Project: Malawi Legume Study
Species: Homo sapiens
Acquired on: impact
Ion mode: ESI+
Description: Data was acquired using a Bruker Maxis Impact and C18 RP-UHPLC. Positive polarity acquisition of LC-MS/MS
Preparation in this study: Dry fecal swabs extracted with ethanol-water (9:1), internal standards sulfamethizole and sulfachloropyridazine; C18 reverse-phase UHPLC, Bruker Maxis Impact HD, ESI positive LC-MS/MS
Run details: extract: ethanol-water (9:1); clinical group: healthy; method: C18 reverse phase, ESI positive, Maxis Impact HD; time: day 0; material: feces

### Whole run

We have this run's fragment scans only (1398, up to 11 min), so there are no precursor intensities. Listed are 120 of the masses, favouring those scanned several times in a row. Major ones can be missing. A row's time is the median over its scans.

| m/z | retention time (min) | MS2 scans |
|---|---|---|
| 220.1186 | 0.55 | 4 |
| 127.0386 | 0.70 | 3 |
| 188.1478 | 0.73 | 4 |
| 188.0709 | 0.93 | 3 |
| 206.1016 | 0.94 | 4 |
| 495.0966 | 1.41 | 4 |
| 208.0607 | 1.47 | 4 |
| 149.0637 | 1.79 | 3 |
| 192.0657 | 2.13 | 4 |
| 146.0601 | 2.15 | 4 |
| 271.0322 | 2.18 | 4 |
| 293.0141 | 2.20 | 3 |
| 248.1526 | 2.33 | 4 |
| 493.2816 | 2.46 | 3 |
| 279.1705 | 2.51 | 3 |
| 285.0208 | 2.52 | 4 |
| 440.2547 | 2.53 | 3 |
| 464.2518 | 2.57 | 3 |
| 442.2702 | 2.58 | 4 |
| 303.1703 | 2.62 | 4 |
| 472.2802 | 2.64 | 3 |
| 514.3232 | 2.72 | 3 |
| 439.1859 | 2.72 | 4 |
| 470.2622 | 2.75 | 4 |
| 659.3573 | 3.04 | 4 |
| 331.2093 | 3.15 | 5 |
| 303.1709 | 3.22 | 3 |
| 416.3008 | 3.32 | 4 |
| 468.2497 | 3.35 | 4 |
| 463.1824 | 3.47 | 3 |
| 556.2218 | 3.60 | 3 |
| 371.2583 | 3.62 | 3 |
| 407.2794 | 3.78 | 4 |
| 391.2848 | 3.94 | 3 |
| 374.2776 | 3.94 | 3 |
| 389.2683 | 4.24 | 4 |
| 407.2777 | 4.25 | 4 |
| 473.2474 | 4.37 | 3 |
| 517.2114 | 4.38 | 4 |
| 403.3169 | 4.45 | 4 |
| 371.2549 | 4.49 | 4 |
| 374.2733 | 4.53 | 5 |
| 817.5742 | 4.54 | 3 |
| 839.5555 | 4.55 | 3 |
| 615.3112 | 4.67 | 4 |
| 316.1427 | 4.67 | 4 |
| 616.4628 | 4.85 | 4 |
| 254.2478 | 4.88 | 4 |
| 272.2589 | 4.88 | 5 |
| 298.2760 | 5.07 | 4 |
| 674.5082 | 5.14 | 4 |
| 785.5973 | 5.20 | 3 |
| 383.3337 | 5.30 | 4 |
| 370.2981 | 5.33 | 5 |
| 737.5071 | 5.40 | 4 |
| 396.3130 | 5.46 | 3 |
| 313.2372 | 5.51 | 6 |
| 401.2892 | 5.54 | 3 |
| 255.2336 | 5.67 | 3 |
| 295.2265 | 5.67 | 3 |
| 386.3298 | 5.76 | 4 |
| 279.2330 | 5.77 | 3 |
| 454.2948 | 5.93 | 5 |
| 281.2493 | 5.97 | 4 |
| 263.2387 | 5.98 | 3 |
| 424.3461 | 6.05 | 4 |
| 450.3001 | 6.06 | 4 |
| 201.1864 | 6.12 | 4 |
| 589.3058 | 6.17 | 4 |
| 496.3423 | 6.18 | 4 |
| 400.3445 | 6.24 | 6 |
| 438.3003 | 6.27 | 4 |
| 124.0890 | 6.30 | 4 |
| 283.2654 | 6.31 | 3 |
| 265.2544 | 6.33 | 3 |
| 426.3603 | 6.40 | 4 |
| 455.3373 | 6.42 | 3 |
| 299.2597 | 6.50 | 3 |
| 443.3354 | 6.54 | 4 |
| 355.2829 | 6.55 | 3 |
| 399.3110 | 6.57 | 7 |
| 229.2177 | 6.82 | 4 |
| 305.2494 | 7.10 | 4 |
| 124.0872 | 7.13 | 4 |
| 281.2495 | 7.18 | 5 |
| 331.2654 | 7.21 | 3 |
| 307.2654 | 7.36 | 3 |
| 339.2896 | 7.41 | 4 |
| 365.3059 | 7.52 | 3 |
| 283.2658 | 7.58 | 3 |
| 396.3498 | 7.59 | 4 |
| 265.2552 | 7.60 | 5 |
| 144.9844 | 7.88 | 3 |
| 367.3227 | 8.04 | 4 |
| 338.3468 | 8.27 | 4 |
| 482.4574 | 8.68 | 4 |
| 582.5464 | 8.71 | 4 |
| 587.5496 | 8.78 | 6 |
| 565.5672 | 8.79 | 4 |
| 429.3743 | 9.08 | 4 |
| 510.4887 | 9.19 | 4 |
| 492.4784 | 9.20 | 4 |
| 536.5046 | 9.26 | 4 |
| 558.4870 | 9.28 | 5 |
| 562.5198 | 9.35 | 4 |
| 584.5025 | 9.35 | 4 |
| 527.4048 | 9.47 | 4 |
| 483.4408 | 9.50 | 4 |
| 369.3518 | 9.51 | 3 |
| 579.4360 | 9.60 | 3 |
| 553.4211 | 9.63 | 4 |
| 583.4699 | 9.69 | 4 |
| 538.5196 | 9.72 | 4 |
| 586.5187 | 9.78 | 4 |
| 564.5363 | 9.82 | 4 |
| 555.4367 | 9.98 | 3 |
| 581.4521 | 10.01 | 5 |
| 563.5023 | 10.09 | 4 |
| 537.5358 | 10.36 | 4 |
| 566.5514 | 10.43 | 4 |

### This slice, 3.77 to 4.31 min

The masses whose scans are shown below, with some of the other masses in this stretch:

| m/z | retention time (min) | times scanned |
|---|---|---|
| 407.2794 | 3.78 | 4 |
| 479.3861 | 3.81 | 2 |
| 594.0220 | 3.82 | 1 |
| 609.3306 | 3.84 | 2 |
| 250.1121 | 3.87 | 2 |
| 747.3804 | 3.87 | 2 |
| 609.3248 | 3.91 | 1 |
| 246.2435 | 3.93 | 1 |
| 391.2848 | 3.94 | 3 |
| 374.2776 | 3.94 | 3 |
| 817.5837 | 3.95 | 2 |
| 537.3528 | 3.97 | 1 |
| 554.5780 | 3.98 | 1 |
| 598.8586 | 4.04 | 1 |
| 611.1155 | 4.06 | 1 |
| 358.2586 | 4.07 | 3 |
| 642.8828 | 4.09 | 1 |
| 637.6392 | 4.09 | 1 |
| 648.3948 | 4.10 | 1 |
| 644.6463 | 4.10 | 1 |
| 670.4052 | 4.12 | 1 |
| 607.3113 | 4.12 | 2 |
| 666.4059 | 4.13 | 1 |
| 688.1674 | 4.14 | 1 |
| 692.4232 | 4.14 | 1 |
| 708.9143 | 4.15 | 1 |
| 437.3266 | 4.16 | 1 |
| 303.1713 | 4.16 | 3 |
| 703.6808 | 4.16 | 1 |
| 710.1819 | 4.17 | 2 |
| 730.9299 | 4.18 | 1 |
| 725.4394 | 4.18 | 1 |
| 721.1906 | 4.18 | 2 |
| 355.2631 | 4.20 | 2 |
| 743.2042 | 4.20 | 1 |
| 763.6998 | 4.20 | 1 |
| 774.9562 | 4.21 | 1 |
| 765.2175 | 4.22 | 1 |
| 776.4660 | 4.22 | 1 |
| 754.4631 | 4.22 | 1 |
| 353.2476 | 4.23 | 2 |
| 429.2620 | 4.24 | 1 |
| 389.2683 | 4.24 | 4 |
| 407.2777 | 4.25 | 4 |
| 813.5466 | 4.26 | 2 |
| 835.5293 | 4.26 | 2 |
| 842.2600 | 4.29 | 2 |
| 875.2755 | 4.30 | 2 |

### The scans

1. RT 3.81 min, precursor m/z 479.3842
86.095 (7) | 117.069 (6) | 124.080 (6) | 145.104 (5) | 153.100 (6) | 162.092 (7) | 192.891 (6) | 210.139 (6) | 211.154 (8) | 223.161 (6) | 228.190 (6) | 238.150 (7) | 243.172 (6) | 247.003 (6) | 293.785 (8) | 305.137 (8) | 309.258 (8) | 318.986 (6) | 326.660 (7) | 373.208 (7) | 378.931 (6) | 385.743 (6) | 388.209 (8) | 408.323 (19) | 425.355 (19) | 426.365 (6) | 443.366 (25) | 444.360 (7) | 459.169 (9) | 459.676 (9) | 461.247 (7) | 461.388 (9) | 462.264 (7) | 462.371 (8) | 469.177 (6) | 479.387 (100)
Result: Ion formula probably C28H51N2O4+. This scan alone may not settle the call.

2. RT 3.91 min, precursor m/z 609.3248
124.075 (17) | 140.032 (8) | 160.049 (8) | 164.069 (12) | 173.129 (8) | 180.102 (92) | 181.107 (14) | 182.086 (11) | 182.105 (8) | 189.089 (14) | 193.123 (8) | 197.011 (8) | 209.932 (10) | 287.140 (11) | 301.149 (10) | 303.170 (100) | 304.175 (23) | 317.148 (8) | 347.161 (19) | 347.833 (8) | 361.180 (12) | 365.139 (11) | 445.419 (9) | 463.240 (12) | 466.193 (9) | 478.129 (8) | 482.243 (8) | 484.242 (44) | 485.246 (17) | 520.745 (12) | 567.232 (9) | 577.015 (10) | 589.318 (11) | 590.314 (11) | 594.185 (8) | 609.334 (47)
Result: Ion formula probably C33H45N4O7+. This scan alone may not settle the call.
Assigned peaks: 173.129 C8H17N2O2+; 180.102 C10H14NO2+; 189.089 C7H13N2O4+; 193.123 C12H17O2+; 287.140 C16H19N2O3+; 466.193 C26H28NO7+; 482.243 C30H32N3O3+; 484.242 C26H34N3O6+; 609.334 precursor

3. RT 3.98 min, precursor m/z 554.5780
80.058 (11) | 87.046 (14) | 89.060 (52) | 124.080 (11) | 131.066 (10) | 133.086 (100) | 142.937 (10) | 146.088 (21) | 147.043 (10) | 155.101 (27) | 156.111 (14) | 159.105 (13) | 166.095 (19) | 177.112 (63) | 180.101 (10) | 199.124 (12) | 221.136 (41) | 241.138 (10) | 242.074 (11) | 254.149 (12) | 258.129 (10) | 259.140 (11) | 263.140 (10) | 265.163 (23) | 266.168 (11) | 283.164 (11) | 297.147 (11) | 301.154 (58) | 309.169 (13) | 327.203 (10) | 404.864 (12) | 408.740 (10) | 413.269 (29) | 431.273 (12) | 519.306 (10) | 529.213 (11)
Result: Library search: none. Formula: undetermined. By mass alone: 89.060 C4H9O2+, 87.046 C4H7O2+. Possible markers: 89.060 (polyethylene glycol unit).

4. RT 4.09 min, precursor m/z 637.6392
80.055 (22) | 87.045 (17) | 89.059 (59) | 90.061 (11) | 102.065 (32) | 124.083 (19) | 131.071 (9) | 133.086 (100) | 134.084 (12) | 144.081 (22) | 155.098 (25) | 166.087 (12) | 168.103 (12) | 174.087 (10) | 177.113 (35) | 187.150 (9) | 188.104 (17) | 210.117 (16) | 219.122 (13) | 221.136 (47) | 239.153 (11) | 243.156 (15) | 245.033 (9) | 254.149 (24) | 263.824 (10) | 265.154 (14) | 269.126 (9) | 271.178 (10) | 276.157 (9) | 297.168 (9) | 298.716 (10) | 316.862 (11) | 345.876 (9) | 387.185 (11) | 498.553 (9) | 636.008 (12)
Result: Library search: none. Formula: undetermined. By mass alone: 89.059 C4H9O2+, 87.045 C4H7O2+. Possible markers: 89.059 (polyethylene glycol unit).

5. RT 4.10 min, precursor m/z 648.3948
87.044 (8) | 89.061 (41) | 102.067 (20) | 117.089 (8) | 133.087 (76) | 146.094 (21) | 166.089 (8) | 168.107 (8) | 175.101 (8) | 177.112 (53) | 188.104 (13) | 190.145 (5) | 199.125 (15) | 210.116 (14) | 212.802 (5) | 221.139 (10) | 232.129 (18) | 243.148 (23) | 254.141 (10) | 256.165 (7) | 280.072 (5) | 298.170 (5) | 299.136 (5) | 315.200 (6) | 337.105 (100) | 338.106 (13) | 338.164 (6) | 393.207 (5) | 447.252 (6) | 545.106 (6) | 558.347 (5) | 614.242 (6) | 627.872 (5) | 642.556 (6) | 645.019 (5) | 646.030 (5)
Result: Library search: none. Formula: undetermined. By mass alone: 89.061 C4H9O2+, 87.044 C4H7O2+. Possible markers: 89.061 (polyethylene glycol unit).

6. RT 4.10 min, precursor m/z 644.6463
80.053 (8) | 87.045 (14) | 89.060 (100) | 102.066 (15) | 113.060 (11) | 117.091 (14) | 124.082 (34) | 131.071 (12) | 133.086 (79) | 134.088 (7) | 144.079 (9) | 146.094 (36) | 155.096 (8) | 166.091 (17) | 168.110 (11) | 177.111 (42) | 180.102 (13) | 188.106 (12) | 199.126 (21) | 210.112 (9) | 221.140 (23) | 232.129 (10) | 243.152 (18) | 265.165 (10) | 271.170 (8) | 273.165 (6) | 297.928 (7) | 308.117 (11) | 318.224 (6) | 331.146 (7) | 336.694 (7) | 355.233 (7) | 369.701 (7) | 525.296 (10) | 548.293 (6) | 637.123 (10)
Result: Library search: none. Formula: undetermined. By mass alone: 89.060 C4H9O2+, 87.045 C4H7O2+. Possible markers: 89.060 (polyethylene glycol unit).

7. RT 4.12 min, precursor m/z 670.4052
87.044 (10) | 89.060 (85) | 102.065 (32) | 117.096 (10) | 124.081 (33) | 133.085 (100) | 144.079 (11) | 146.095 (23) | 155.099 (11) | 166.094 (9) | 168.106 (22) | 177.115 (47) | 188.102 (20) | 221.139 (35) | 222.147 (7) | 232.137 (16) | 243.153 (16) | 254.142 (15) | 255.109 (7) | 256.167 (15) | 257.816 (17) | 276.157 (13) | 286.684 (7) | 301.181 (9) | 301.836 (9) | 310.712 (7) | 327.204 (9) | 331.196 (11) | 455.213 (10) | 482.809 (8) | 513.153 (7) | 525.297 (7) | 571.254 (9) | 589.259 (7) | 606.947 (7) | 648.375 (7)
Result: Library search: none. Formula: undetermined. By mass alone: 102.065 C3H8N3O+, 89.060 C4H9O2+, 87.044 C4H7O2+. Possible markers: 89.060 (polyethylene glycol unit).

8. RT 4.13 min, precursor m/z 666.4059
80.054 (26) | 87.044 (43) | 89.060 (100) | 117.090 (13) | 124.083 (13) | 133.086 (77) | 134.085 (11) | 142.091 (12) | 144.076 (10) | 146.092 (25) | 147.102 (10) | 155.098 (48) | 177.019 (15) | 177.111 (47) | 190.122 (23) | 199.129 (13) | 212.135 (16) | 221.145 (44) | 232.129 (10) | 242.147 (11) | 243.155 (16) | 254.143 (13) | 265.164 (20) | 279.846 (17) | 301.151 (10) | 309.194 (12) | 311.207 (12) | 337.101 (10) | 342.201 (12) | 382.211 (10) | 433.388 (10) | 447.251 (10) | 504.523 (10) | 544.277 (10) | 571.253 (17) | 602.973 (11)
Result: Ion formula probably C32H60NO13+. This scan alone may not settle the call.
Assigned peaks: 87.044 C4H7O2+; 89.060 C4H9O2+; 133.086 C6H13O3+; 147.102 C7H15O3+; 177.019 C9H5O4+; 177.111 C8H17O4+; 190.122 C12H16NO+; 265.164 C12H25O6+; 301.151 C11H25O9+; 309.194 C14H29O7+; 311.207 C14H31O7+; 382.211 C16H32NO9+; 433.388 C25H53O5+

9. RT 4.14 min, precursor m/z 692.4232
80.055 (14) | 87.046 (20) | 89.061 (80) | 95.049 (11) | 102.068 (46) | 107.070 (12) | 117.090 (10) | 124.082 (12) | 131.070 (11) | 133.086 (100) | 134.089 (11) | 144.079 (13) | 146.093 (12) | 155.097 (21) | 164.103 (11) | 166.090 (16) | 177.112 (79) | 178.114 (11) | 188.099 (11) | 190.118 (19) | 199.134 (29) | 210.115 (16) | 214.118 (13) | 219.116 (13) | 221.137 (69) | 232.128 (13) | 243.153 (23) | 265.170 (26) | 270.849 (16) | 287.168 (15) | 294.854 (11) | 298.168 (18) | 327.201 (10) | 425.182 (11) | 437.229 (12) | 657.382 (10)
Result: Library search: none. Formula: undetermined. Losses from the precursor: H2O + NH3 to 657.382. By mass alone: 107.070 C4H11O3+, 89.061 C4H9O2+, 87.046 C4H7O2+. Possible markers: 89.061 (polyethylene glycol unit).

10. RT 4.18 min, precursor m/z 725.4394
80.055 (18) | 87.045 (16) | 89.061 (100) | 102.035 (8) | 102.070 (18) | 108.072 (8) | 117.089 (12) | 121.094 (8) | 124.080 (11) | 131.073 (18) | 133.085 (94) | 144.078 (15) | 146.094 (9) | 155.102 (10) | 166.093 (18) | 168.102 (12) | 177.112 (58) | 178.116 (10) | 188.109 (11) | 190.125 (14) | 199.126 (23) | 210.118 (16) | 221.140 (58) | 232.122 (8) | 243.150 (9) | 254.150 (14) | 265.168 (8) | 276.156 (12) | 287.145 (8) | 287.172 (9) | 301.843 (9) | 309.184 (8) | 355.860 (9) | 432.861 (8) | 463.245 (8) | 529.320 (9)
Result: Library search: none. Formula: undetermined. By mass alone: 89.061 C4H9O2+, 87.045 C4H7O2+. Possible markers: 89.061 (polyethylene glycol unit).

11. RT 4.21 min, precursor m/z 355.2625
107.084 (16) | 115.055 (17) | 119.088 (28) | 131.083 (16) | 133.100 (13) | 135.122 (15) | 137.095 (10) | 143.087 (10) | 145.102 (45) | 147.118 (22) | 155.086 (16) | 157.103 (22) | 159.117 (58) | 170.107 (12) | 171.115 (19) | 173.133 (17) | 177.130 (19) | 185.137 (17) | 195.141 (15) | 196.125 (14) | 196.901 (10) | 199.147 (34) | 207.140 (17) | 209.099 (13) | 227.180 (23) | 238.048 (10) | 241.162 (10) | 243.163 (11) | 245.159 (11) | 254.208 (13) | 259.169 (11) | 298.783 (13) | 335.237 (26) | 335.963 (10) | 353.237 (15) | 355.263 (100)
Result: Composition C24H35O2+; not identified further. Class: Steroids and steroid derivatives. This scan alone may not settle the call.
Assigned peaks: 107.084 C8H11+; 115.055 C9H7+; 119.088 C9H11+; 137.095 C9H13O+; 143.087 C11H11+; 145.102 C11H13+; 147.118 C11H15+; 155.086 C12H11+; 157.103 C12H13+; 159.117 C12H15+; 173.133 C13H17+; 177.130 C12H17O+; 199.147 C15H19+; 207.140 C13H19O2+; 227.180 C17H23+; 241.162 C17H21O+; 259.169 C17H23O2+; 355.263 precursor

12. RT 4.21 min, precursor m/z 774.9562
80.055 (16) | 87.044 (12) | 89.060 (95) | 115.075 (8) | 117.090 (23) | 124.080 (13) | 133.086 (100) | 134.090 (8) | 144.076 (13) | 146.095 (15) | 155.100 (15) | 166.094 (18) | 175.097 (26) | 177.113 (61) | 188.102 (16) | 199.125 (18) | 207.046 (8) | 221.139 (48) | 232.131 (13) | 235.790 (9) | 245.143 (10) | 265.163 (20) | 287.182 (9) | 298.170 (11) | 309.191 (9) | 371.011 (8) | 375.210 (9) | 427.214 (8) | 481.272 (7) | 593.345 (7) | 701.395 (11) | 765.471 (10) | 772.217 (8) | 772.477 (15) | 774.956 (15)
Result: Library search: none. Formula: undetermined. By mass alone: 89.060 C4H9O2+, 87.044 C4H7O2+. Possible markers: 89.060 (polyethylene glycol unit).

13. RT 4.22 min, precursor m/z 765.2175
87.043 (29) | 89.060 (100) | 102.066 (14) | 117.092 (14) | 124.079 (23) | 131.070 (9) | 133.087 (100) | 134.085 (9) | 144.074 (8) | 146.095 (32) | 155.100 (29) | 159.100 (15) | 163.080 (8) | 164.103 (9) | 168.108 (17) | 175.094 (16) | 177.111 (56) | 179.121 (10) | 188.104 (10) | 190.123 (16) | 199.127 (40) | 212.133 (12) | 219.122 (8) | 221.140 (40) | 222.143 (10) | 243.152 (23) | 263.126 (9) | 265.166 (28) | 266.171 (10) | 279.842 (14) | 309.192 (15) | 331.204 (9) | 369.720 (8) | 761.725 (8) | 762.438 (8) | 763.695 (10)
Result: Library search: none. Formula: undetermined. By mass alone: 89.060 C4H9O2+, 87.043 C4H7O2+. Possible markers: 89.060 (polyethylene glycol unit).

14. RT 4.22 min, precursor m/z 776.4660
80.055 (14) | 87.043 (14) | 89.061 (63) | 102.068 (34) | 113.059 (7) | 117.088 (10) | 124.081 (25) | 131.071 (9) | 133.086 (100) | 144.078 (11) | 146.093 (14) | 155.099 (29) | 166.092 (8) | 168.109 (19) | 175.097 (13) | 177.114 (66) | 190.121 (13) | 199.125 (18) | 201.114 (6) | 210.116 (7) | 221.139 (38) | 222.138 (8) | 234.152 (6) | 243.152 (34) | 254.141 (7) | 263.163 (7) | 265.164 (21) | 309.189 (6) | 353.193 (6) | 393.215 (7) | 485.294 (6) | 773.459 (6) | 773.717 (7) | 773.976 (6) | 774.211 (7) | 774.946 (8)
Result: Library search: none. Formula: undetermined. By mass alone: 89.061 C4H9O2+, 87.043 C4H7O2+. Possible markers: 89.061 (polyethylene glycol unit).

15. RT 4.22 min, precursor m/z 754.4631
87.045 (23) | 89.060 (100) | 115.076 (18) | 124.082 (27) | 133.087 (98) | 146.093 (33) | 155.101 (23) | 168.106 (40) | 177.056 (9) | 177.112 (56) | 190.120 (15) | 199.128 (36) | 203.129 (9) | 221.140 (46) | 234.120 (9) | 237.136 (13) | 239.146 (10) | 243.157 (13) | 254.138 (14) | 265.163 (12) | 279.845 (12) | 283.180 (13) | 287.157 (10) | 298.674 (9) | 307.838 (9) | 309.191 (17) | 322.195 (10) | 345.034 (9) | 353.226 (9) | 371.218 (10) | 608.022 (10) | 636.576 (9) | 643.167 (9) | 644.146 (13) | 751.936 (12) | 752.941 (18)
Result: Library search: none. Formula: undetermined. By mass alone: 89.060 C4H9O2+, 87.045 C4H7O2+. Possible markers: 89.060 (polyethylene glycol unit).

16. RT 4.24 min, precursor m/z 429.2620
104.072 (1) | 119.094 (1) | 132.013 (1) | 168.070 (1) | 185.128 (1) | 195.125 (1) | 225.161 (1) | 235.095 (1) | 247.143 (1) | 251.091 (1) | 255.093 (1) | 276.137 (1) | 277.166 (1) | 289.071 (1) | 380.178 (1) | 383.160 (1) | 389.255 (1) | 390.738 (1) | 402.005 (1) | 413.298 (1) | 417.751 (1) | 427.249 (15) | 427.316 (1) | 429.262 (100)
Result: Ion formula probably C24H38NaO5+. This scan alone may not settle the call.

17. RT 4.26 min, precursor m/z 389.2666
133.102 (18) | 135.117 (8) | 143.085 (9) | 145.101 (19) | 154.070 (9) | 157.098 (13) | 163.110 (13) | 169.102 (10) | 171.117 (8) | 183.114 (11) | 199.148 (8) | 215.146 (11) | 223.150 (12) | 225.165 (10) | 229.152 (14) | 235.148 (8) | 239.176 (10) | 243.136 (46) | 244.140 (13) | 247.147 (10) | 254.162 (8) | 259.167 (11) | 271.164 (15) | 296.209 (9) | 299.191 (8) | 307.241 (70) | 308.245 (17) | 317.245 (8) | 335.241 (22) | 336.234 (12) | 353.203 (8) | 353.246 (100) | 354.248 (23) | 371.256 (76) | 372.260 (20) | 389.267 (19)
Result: Ion formula probably C24H37O4+. Class: Steroids and steroid derivatives.
Assigned peaks: 133.102 C10H13+; 135.117 C10H15+; 143.085 C11H11+; 145.101 C11H13+; 169.102 C13H13+; 171.117 C13H15+; 199.148 C15H19+; 215.146 C15H19O+; 225.165 C17H21+; 243.136 C16H19O2+; 307.241 C23H31+; 335.241 C24H31O+; 353.246 C24H33O2+; 371.256 C24H35O3+; 389.267 precursor
Possible structures for C24H36O4 [M+H]+ (probability): 3,12-Diketocholanic acid, CC(CCC(=O)O)C1CCC2C3CCC4CC(=O)CCC4(C)C3CC(=O)C12C, p=0.25; not listed, p=0.75

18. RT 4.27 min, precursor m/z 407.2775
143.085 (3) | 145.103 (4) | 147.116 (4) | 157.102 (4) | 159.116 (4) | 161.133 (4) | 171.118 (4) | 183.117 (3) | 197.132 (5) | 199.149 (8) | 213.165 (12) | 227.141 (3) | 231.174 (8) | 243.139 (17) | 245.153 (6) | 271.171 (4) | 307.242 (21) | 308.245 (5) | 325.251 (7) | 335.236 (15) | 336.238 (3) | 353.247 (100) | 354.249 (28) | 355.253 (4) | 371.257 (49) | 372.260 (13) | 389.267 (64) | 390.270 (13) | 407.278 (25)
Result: Tentative: 3-alpha-7-beta-12-keto (C24H38O5, [M+H]+), CC(CCC(=O)O)C1CCC2C3C(O)CC4CC(O)CCC4(C)C3CC(=O)C12C, or a close isomer. Belongs to Lipids and lipid-like molecules > Steroids and steroid derivatives.
Assigned peaks: 143.085 C11H11+; 145.103 C11H13+; 147.116 C11H15+; 157.102 C12H13+; 159.116 C12H15+; 161.133 C12H17+; 171.118 C13H15+; 183.117 C14H15+; 197.132 C15H17+; 199.149 C15H19+; 213.165 C16H21+; 231.174 C16H23O+; 245.153 C16H21O2+; 307.242 C23H31+; 325.251 C23H33O+; 353.247 C24H33O2+; 371.257 C24H35O3+; 407.278 precursor

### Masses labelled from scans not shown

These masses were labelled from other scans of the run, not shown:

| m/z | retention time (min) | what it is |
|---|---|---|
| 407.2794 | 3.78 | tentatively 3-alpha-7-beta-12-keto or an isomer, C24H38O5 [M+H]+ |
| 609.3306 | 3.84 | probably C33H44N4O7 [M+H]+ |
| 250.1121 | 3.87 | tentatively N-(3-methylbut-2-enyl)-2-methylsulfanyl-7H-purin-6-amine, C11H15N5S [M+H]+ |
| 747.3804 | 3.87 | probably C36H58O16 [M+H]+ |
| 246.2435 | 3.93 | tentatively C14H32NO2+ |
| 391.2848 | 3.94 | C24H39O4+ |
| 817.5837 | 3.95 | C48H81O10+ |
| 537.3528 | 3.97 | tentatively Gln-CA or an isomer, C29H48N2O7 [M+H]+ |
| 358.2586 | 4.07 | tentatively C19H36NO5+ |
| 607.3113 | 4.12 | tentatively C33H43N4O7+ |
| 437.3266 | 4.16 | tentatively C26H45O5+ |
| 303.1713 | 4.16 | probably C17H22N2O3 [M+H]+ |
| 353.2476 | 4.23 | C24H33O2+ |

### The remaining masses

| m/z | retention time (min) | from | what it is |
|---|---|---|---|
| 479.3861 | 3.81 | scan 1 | tentatively C28H51N2O4+ |
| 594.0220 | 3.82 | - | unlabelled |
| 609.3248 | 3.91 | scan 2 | tentatively C33H45N4O7+ |
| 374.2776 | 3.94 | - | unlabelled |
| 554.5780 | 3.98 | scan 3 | unlabelled |
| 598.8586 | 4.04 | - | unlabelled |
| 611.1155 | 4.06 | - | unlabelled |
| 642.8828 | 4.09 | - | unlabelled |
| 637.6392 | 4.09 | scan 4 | unlabelled |
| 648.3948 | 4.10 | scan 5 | unlabelled |
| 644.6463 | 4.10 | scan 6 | unlabelled |
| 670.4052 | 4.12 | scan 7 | unlabelled |
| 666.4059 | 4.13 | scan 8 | tentatively C32H60NO13+ |
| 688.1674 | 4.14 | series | likely an ethoxylated polymer, one of a series with steps of C2H4O |
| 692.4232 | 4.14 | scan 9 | unlabelled |
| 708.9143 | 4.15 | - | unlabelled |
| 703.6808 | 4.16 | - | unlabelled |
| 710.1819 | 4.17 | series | likely an ethoxylated polymer, one of a series with steps of C2H4O |
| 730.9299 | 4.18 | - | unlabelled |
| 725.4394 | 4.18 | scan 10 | unlabelled |
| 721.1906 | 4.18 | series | likely an ethoxylated polymer, one of a series with steps of C2H4O |
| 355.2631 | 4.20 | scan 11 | probably C24H35O2+ |
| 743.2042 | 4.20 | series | likely an ethoxylated polymer, one of a series with steps of C2H4O |
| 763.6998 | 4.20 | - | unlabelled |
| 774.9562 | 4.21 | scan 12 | unlabelled |
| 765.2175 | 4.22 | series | likely an ethoxylated polymer, one of a series with steps of C2H4O |
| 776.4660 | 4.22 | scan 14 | unlabelled |
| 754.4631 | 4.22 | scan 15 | unlabelled |
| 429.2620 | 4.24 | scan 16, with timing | probably [M+Na]+ of the molecule that gives 407.2777 (tentatively 3-alpha-7-beta-12-keto or an isomer) |
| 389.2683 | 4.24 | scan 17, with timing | probably [M+H-H2O]+ of the molecule that gives 407.2777 (tentatively 3-alpha-7-beta-12-keto or an isomer) |
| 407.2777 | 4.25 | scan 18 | tentatively 3-alpha-7-beta-12-keto or an isomer, C24H38O5 [M+H]+ |
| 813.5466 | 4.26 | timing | probably [2M+H]+ of the molecule that gives 407.2777 (tentatively 3-alpha-7-beta-12-keto or an isomer) |
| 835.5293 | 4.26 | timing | probably [2M+Na]+ of the molecule that gives 407.2777 (tentatively 3-alpha-7-beta-12-keto or an isomer) |
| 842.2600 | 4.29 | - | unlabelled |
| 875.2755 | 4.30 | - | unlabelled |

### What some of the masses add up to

- At 4.25 min, 5 masses probably come from one molecule, tentatively 3-alpha-7-beta-12-keto or an isomer (C24H38O5): 407.2777 [M+H]+, 429.2620 [M+Na]+, 389.2683 [M+H-H2O]+, 813.5466 [2M+H]+ and 835.5293 [2M+Na]+.